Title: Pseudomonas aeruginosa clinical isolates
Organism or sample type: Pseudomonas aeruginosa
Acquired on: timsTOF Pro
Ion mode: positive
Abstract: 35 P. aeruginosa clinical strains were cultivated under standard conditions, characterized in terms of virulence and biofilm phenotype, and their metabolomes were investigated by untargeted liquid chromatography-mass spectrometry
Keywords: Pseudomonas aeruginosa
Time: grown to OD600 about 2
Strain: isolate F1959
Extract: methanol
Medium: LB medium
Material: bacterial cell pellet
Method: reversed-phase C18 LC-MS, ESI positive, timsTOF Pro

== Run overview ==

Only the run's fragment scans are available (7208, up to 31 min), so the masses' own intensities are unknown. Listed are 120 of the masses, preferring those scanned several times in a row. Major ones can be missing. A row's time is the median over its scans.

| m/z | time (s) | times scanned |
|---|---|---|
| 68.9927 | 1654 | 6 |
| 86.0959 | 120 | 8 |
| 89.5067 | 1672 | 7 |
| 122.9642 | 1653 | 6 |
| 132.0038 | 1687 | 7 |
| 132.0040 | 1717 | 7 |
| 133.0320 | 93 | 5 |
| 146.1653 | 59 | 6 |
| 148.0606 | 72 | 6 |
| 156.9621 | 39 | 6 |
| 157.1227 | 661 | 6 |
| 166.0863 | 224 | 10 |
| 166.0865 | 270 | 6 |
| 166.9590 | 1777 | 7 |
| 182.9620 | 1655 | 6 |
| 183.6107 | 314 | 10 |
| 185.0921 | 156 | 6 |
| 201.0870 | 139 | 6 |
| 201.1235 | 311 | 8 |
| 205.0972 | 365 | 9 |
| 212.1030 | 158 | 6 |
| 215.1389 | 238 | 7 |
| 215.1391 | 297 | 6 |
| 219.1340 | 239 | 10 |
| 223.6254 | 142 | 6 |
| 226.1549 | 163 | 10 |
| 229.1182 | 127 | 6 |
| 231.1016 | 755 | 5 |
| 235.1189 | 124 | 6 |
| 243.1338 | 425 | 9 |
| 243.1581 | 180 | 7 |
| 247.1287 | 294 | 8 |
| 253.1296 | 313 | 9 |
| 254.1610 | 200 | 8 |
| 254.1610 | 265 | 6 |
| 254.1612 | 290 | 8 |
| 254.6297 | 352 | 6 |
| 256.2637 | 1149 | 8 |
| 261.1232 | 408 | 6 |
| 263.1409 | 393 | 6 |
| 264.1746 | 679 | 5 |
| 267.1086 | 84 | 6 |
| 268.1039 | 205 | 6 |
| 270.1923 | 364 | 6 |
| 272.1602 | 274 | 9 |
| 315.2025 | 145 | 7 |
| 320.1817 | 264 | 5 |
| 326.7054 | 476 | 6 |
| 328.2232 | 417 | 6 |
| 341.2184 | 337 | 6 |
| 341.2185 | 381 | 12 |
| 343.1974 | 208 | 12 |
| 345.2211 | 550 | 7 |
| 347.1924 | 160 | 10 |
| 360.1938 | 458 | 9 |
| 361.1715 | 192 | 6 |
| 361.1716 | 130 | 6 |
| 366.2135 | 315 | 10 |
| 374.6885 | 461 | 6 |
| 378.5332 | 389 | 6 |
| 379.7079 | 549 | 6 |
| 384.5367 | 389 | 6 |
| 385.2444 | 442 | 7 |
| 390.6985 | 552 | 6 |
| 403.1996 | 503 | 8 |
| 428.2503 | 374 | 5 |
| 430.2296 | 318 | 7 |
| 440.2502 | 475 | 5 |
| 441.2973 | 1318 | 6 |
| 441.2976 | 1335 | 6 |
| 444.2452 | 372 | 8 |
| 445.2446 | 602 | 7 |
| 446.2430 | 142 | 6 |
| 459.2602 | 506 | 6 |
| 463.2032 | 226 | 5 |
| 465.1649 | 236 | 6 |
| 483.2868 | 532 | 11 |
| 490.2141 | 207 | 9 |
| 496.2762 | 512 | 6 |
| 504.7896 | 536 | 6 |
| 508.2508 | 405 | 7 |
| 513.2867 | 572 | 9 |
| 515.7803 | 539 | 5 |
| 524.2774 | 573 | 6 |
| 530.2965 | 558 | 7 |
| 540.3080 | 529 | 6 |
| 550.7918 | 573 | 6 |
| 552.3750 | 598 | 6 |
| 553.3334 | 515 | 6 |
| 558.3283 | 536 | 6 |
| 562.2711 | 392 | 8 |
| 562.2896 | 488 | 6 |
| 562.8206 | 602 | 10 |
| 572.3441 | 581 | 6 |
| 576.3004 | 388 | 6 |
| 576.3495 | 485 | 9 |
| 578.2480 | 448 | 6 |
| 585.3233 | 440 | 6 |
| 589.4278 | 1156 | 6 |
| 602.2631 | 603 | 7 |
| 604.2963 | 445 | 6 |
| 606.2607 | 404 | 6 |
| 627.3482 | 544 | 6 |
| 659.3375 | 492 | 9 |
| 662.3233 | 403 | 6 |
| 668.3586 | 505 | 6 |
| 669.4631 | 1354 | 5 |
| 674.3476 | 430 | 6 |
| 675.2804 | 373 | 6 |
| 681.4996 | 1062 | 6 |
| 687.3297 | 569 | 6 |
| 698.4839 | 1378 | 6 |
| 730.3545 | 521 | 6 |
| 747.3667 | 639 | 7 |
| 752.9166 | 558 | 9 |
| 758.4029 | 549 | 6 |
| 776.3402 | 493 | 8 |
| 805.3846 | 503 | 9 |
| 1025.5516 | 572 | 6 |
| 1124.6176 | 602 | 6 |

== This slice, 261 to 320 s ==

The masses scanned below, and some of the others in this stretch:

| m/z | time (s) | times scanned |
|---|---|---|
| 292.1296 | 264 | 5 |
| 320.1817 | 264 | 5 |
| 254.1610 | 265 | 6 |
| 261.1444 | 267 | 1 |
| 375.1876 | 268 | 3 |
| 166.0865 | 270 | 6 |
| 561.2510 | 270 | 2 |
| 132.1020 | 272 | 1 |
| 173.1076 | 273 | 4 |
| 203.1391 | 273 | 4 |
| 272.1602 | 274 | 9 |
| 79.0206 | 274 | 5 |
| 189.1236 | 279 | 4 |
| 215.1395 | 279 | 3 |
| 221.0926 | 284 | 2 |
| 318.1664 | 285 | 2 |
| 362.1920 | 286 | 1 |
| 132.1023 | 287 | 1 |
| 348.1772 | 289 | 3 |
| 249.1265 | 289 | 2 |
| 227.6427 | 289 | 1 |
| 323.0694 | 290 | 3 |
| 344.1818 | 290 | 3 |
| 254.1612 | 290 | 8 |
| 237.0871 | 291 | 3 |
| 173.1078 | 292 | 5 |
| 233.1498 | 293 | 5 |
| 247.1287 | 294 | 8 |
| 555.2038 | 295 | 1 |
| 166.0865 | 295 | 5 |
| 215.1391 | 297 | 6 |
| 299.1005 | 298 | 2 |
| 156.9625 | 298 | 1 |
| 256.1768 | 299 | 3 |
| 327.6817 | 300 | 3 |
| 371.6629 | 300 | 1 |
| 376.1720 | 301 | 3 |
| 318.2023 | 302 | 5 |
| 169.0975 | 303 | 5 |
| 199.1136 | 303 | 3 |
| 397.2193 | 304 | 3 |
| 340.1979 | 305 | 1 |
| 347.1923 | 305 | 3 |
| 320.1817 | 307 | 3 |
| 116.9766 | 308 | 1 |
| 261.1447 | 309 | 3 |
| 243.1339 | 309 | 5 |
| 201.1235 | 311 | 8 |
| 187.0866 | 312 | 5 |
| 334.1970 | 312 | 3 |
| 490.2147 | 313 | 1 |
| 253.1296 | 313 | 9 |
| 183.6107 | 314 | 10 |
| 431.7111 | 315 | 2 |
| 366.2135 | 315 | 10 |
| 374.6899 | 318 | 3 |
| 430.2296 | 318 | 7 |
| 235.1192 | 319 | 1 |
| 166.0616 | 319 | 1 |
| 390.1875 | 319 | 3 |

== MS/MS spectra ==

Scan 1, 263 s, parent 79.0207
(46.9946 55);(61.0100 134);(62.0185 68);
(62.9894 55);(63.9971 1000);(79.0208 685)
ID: [M+H]+ of C2H6OS, probably Dimethyl sulfoxide, C[S+](C)[O-]. (p = 0.78).
Candidates for C2H6OS [M+H]+, with the chance of each:
Dimethyl sulfoxide, C[S+](C)[O-] (78%)
something else (22%)
Assigned peaks:
79.0208 precursor
62.9894 CH3OS+ loss of CH4
61.0100 C2H5S+ loss of H2O
46.9946 CH3S+ loss of CH4O

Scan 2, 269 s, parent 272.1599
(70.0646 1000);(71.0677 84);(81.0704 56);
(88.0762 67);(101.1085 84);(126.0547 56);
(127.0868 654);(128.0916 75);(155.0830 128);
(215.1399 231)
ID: [M+H]+ of C12H21N3O4; a weak lead is Gly-Pro-Val, CC(C)C(NC(=O)C1CCCN1C(=O)CN)C(=O)O or something close to it. (p = 0.52). Class: Polypeptides.
Assigned peaks:
215.1399 C10H19N2O3+ loss of C2H3NO
127.0868 C6H11N2O+
126.0547 C6H8NO2+
88.0762 C4H10NO+
81.0704 C6H9+
70.0646 C4H8N+

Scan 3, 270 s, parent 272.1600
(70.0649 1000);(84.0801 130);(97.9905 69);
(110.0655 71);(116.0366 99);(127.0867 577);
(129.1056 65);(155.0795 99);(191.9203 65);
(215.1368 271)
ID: [M+H]+ of C12H21N3O4; a weak lead is Gly-Pro-Val, CC(C)C(NC(=O)C1CCCN1C(=O)CN)C(=O)O or something close to it. (p = 0.62). Class: Polypeptides. A better scan would help confirm this.
Assigned peaks:
127.0867 C6H11N2O+
84.0801 C5H10N+
70.0649 C4H8N+

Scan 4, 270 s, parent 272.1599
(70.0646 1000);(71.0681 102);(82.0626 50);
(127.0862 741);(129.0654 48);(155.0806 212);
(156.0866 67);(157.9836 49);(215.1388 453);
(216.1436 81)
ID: Likely formula C12H21N3O4 ([M+H]+, ion C12H22N3O4+). A better scan would help confirm this. (p = 0.93).
Candidates for C12H21N3O4 [M+H]+, with the chance of each:
Gly-Pro-Val, CC(C)C(NC(=O)C1CCCN1C(=O)CN)C(=O)O (48%)
something else (52%)
Assigned peaks:
215.1388 C10H19N2O3+ loss of C2H3NO
129.0654 C5H9N2O2+
127.0862 C6H11N2O+
70.0646 C4H8N+

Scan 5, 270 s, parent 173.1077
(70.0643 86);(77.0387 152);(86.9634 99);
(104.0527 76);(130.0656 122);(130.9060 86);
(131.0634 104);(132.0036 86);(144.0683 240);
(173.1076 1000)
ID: The ion is C11H13N2+. (p = 0.99).
Assigned peaks:
173.1076 precursor
144.0683 C9H8N2+•
130.0656 C9H8N+ loss of C2H5N
77.0387 C6H5+ loss of C5H8N2
70.0643 C4H8N+

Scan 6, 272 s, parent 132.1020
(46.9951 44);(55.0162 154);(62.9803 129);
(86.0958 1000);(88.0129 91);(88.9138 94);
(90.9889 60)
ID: Likely formula C6H13NO2 ([M+H]+, ion C6H14NO2+). (p = 0.98).
Candidates for C6H13NO2 [M+H]+, with the chance of each:
Leucine, CC(C)CC(N)C(=O)O (26%)
Isoleucine, CCC(C)C(N)C(=O)O (3%)
something else (71%)
Assigned peaks:
86.0958 C5H12N+ loss of CH2O2

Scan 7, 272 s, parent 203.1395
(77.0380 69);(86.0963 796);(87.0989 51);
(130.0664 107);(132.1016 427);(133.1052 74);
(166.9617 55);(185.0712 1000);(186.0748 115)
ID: Likely formula C9H18N2O3 ([M+H]+, ion C9H19N2O3+). (p = 0.98). Class: Carboxylic acids and derivatives.
Candidates for C9H18N2O3 [M+H]+, with the chance of each:
Ala-Leu, CC(C)CC(NC(=O)C(C)N)C(=O)O (8%)
Ala-Ile, CCC(C)C(NC(=O)C(C)N)C(=O)O (5%)
something else (87%)
Assigned peaks:
132.1016 C6H14NO2+ loss of C3H5NO
86.0963 C5H12N+
77.0380 C6H5+

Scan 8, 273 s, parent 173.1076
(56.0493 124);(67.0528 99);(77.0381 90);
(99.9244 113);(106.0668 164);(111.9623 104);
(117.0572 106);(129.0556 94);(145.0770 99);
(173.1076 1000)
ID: Ion formula probably C11H13N2+.

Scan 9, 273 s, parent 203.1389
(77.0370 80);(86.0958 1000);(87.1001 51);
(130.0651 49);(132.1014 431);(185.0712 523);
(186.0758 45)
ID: Likely formula C9H18N2O3 ([M+H]+, ion C9H19N2O3+). (p = 0.98). Class: Carboxylic acids and derivatives.
Candidates for C9H18N2O3 [M+H]+, with the chance of each:
Ala-Leu, CC(C)CC(NC(=O)C(C)N)C(=O)O (8%)
Ala-Ile, CCC(C)C(NC(=O)C(C)N)C(=O)O (5%)
something else (87%)
Assigned peaks:
132.1014 C6H14NO2+ loss of C3H5NO
86.0958 C5H12N+

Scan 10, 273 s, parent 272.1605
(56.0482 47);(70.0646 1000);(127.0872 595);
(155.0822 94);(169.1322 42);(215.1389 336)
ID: [M+H]+ of C12H21N3O4; a weak lead is Gly-Pro-Val, CC(C)C(NC(=O)C1CCCN1C(=O)CN)C(=O)O or something close to it. (p = 0.65). Class: Polypeptides.
Assigned peaks:
215.1389 C10H19N2O3+ loss of C2H3NO
155.0822 C7H11N2O2+
127.0872 C6H11N2O+
70.0646 C4H8N+

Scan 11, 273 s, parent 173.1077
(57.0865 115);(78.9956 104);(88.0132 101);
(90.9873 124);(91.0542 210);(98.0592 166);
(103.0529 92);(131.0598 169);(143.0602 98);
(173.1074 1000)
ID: Ion formula probably C11H13N2+.

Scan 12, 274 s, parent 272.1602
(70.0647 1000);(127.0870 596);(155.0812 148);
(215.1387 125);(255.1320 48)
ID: [M+H]+ of C12H21N3O4; a weak lead is Gly-Pro-Val, CC(C)C(NC(=O)C1CCCN1C(=O)CN)C(=O)O or something close to it. (p = 0.66). Class: Polypeptides.
Assigned peaks:
215.1387 C10H19N2O3+ loss of C2H3NO
155.0812 C7H11N2O2+
127.0870 C6H11N2O+
70.0647 C4H8N+

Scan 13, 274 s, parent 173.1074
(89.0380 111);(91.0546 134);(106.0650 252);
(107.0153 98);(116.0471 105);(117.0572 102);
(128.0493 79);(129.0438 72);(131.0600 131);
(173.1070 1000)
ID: The ion is C11H13N2+. (p = 0.95).
Assigned peaks:
173.1070 precursor
131.0600 C8H7N2+ loss of C3H6
129.0438 C8H5N2+ loss of C3H8
128.0493 C9H6N+ loss of C2H7N
117.0572 C8H7N+•
106.0650 C7H8N+ loss of C4H5N
91.0546 C7H7+ loss of C4H6N2
89.0380 C7H5+ loss of C4H8N2

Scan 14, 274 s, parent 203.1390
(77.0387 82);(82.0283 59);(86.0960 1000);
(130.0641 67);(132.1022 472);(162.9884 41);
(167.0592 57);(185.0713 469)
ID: Likely formula C9H18N2O3 ([M+H]+, ion C9H19N2O3+). (p = 0.98). Class: Carboxylic acids and derivatives.
Assigned peaks:
132.1022 C6H14NO2+ loss of C3H5NO
86.0960 C5H12N+
82.0283 C4H4NO+
77.0387 C6H5+

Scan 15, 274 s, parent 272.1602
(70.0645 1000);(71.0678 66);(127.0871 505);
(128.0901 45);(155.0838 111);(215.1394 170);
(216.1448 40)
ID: [M+H]+ of C12H21N3O4; a weak lead is Gly-Pro-Val, CC(C)C(NC(=O)C1CCCN1C(=O)CN)C(=O)O or something close to it. (p = 0.66). Class: Polypeptides.
Assigned peaks:
215.1394 C10H19N2O3+ loss of C2H3NO
127.0871 C6H11N2O+
70.0645 C4H8N+

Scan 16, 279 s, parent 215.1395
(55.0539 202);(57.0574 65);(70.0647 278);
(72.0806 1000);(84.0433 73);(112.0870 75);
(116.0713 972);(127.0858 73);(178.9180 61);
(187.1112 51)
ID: Level 3: C10H18N2O3 | [M+H]+ | Valylproline or isomer | CC(C)C(N)C(=O)N1CCCC1C(=O)O.
Assigned peaks:
127.0858 C6H11N2O+ loss of C4H8O2
116.0713 C5H10NO2+ loss of C5H9NO
72.0806 C4H10N+
70.0647 C4H8N+
55.0539 C4H7+

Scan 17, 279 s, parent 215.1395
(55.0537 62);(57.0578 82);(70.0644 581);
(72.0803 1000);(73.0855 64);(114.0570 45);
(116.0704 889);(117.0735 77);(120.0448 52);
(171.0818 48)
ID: C10H18N2O3, seen as [M+H]+. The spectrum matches Valylproline, CC(C)C(N)C(=O)N1CCCC1C(=O)O (MSI level 2).
Assigned peaks:
116.0704 C5H10NO2+ (piece *N1CCCC1C(=O)O)
72.0803 C4H10N+ valine immonium
70.0644 C4H8N+ pyrrolinium (proline/pyrrolidine immonium)
55.0537 C4H7+

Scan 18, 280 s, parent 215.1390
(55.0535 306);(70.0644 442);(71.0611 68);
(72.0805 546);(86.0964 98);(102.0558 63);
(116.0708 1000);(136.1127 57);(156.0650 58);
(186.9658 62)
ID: Tentative: Valylproline (C10H18N2O3, [M+H]+), CC(C)C(N)C(=O)N1CCCC1C(=O)O, or a close isomer. Compound class: Organic acids and derivatives > Carboxylic acids and derivatives.
Assigned peaks:
116.0708 C5H10NO2+ loss of C5H9NO
86.0964 C5H12N+
72.0805 C4H10N+
70.0644 C4H8N+
55.0535 C4H7+

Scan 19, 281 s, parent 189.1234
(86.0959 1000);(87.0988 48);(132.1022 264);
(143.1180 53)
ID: Likely formula C8H16N2O3 ([M+H]+, ion C8H17N2O3+). (p = 0.96). Class: Carboxylic acids and derivatives.
Candidates for C8H16N2O3 [M+H]+, with the chance of each:
Gly-Ile, CCC(C)C(NC(=O)CN)C(=O)O (11%)
Gly-Leu, CC(C)CC(NC(=O)CN)C(=O)O (11%)
something else (78%)
Assigned peaks:
143.1180 C7H15N2O+ loss of CH2O2
132.1022 C6H14NO2+ loss of C2H3NO
86.0959 C5H12N+

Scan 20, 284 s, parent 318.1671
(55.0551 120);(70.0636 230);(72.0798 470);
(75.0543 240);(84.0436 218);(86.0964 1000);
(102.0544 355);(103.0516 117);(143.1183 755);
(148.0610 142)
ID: Likely formula C13H23N3O6 ([M+H]+, ion C13H24N3O6+). (p = 0.95). Class: Polypeptides.
Candidates for C13H23N3O6 [M+H]+, with the chance of each:
Gly-Ile-Glu, CCC(C)C(NC(=O)CN)C(=O)NC(CCC(=O)O)C(=O)O (44%)
something else (56%)
Assigned peaks:
148.0610 C5H10NO4+
143.1183 C7H15N2O+
102.0544 C4H8NO2+
86.0964 C5H12N+
84.0436 C4H6NO+
55.0551 C4H7+

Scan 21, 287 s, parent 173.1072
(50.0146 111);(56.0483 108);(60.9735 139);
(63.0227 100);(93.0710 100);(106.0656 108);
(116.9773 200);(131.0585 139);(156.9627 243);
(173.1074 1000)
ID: Ion formula probably C11H13N2+.

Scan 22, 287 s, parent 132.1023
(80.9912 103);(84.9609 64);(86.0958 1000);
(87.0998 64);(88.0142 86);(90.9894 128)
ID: Likely formula C6H13NO2 ([M+H]+, ion C6H14NO2+). (p = 0.96). Class: Carboxylic acids and derivatives.
Candidates for C6H13NO2 [M+H]+, with the chance of each:
Leucine, CC(C)CC(N)C(=O)O (30%)
Isoleucine, CCC(C)C(N)C(=O)O (7%)
something else (63%)
Assigned peaks:
86.0958 C5H12N+ loss of CH2O2

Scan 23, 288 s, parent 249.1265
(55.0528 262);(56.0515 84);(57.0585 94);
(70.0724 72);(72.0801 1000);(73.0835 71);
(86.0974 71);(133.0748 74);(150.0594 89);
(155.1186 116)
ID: Likely formula C10H20N2O3S ([M+H]+, ion C10H21N2O3S+). (p = 0.98). Class: Carboxylic acids and derivatives.
Candidates for C10H20N2O3S [M+H]+, with the chance of each:
CSCCC(NC(=O)C(N)C(C)C)C(=O)O (21%)
something else (79%)
Assigned peaks:
155.1186 C8H15N2O+ loss of C2H6O2S
150.0594 C5H12NO2S+ loss of C5H9NO
86.0974 C5H12N+
72.0801 C4H10N+

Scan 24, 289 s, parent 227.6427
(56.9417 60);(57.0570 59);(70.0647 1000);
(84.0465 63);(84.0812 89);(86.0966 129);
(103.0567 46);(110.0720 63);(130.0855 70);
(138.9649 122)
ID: Unknown.

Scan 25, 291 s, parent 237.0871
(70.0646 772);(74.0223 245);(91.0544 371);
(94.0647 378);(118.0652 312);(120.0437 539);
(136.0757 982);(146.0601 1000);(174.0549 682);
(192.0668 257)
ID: Formula C11H12N2O4, ion [M+H]+. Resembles Formylkynurenine (NC(CC(=O)c1ccccc1NC=O)C(=O)O) but not peak for peak; possibly an isomer.
Assigned peaks:
174.0549 C10H8NO2+ loss of CH5NO2
146.0601 C9H8NO+ loss of C2H5NO3
136.0757 C8H10NO+
120.0437 C7H6NO+
118.0652 C8H8N+
94.0647 C6H8N+
91.0544 C7H7+
70.0646 C4H8N+

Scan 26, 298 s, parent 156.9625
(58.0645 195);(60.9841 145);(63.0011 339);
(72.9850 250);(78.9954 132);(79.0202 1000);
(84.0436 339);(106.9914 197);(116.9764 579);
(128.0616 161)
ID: No confident match or formula.

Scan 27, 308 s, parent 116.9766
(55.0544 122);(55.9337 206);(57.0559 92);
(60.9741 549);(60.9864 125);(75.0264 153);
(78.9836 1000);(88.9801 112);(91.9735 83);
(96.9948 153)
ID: Likely inorganic or metal-containing ion. (p = 0.80)

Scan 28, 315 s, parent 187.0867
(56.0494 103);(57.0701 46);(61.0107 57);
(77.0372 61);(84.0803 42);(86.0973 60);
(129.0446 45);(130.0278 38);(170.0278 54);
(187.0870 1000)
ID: Ion formula probably C11H11N2O+. A better scan would help confirm this.

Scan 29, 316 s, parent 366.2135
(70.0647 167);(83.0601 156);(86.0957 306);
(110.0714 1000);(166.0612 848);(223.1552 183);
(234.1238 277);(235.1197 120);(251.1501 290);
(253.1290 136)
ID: [M+H]+ of C17H27N5O4; a weak lead is CC(C)CC(N)C(=O)NC(Cc1cnc[nH]1)C(=O)N1CCCC1C(=O)O or something close to it. (p = 0.52).
Candidates for C17H27N5O4 [M+H]+, with the chance of each:
CC(C)CC(N)C(=O)NC(Cc1cnc[nH]1)C(=O)N1CCCC1C(=O)O (39%)
CCC(C)C(N)C(=O)NC(Cc1cnc[nH]1)C(=O)N1CCCC1C(=O)O (17%)
something else (44%)
Assigned peaks:
253.1290 C11H17N4O3+
251.1501 C12H19N4O2+
235.1197 C11H15N4O2+
234.1238 C12H16N3O2+
223.1552 C11H19N4O+
166.0612 C7H8N3O2+
110.0714 C5H8N3+
86.0957 C5H12N+
83.0601 C4H7N2+
70.0647 C4H8N+

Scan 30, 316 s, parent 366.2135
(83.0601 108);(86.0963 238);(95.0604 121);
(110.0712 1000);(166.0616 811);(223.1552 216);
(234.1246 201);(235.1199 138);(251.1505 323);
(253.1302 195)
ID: [M+H]+ of C17H27N5O4; a weak lead is CC(C)CC(N)C(=O)NC(Cc1cnc[nH]1)C(=O)N1CCCC1C(=O)O or something close to it. (p = 0.52).
Candidates for C17H27N5O4 [M+H]+, with the chance of each:
CC(C)CC(N)C(=O)NC(Cc1cnc[nH]1)C(=O)N1CCCC1C(=O)O (39%)
CCC(C)C(N)C(=O)NC(Cc1cnc[nH]1)C(=O)N1CCCC1C(=O)O (17%)
something else (44%)
Assigned peaks:
253.1302 C11H17N4O3+
251.1505 C12H19N4O2+
235.1199 C11H15N4O2+
234.1246 C12H16N3O2+
223.1552 C11H19N4O+
166.0616 C7H8N3O2+
110.0712 C5H8N3+
95.0604 C5H7N2+
86.0963 C5H12N+
83.0601 C4H7N2+

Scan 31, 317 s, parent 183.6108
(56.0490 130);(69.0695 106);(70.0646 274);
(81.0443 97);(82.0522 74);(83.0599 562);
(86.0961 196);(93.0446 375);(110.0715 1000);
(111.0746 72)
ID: No confident match or formula.

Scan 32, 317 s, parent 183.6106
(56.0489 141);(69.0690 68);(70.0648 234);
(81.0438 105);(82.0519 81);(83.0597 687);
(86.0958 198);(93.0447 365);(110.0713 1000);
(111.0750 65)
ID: No annotation.

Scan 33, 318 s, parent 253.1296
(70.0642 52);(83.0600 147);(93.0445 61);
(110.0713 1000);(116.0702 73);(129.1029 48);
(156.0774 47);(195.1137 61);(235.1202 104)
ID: The ion is C11H17N4O3+. (p = 1.00). Class: Carboxylic acids and derivatives.
Assigned peaks:
235.1202 C11H15N4O2+ loss of H2O
195.1137 C10H15N2O2+ loss of CH2N2O
156.0774 C6H10N3O2+ loss of C5H7NO
129.1029 C6H13N2O+
116.0702 C5H10NO2+
110.0713 C5H8N3+
93.0445 C5H5N2+
83.0600 C4H7N2+
70.0642 C4H8N+

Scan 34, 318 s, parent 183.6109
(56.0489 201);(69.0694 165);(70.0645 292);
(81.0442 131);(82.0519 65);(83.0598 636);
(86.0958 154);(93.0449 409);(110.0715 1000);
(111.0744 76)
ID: Unknown.

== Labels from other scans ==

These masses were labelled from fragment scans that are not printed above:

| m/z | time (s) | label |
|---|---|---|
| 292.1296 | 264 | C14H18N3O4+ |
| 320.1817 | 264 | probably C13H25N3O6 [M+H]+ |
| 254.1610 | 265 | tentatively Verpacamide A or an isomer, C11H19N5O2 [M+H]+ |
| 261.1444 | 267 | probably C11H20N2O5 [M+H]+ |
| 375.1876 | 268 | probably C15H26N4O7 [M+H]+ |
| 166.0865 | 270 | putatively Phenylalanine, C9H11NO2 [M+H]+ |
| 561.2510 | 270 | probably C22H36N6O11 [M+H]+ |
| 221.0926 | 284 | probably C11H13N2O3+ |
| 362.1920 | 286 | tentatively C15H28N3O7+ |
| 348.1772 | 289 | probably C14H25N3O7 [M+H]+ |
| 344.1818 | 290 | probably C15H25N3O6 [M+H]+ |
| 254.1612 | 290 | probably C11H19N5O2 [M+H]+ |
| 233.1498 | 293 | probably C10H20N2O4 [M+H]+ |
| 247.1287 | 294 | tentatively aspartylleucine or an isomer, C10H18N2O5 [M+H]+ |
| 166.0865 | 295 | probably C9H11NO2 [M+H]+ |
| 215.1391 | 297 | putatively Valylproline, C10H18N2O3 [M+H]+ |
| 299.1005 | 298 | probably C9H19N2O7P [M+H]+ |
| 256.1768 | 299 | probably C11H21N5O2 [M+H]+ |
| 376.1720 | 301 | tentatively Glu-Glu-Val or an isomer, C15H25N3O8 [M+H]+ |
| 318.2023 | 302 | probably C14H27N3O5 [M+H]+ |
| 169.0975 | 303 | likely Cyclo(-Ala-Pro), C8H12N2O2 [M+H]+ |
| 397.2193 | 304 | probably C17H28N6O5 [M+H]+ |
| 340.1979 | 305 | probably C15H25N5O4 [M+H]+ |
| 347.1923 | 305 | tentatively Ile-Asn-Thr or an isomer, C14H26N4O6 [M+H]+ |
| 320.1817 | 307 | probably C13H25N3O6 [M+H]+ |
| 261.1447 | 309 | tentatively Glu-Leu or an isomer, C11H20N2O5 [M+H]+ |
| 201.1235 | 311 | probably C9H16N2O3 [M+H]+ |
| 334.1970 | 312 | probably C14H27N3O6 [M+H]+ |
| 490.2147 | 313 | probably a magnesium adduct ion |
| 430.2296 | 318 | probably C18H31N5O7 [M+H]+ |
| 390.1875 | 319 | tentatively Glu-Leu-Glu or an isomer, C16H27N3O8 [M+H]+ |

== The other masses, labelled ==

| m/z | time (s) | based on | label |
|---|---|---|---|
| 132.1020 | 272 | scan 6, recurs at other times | probably C6H13NO2 [M+H]+ (perhaps background, or a peak's tail) |
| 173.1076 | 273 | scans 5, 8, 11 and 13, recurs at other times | C11H13N2+ (perhaps background, or a peak's tail) |
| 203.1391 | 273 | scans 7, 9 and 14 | probably C9H18N2O3 [M+H]+ |
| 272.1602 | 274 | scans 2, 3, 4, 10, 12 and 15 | tentatively Gly-Pro-Val or an isomer, C12H21N3O4 [M+H]+ |
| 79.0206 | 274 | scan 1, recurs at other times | likely Dimethyl sulfoxide, C2H6OS [M+H]+, usually a lab contaminant (perhaps background, or a peak's tail) |
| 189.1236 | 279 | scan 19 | probably C8H16N2O3 [M+H]+ |
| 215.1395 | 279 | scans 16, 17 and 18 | putatively Valylproline, C10H18N2O3 [M+H]+ |
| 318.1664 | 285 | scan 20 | probably C13H23N3O6 [M+H]+ |
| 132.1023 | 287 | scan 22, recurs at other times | probably C6H13NO2 [M+H]+ (perhaps background, or a peak's tail) |
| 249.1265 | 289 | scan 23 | probably C10H20N2O3S [M+H]+ |
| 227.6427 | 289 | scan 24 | not assigned |
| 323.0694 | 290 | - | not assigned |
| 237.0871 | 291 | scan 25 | tentatively Formylkynurenine or an isomer, C11H12N2O4 [M+H]+ |
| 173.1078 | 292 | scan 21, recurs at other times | tentatively C11H13N2+ (perhaps background, or a peak's tail) |
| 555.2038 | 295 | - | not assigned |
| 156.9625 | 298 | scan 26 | not assigned |
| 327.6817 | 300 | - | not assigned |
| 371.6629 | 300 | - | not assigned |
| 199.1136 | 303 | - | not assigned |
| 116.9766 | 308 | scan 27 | probably an inorganic or metal-containing ion |
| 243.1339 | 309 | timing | probably [M+H-H2O]+ of the molecule that gives 261.1447 (tentatively Glu-Leu or an isomer) |
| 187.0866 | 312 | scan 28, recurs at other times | tentatively C11H11N2O+ (perhaps background, or a peak's tail) |
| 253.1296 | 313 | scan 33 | C11H17N4O3+ |
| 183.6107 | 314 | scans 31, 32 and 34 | not assigned |
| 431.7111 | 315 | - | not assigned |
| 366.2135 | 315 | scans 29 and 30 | tentatively CC(C)CC(N)C(=O)NC(Cc1cnc[nH]1)C(=O)N1CCCC1C(=O)O or an isomer, C17H27N5O4 [M+H]+ |
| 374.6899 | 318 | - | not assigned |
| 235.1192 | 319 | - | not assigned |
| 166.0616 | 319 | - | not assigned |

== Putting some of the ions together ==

- At 309 s, 2 masses probably come from one molecule, tentatively Glu-Leu or an isomer (C11H20N2O5): 261.1447 [M+H]+ and 243.1339 [M+H-H2O]+.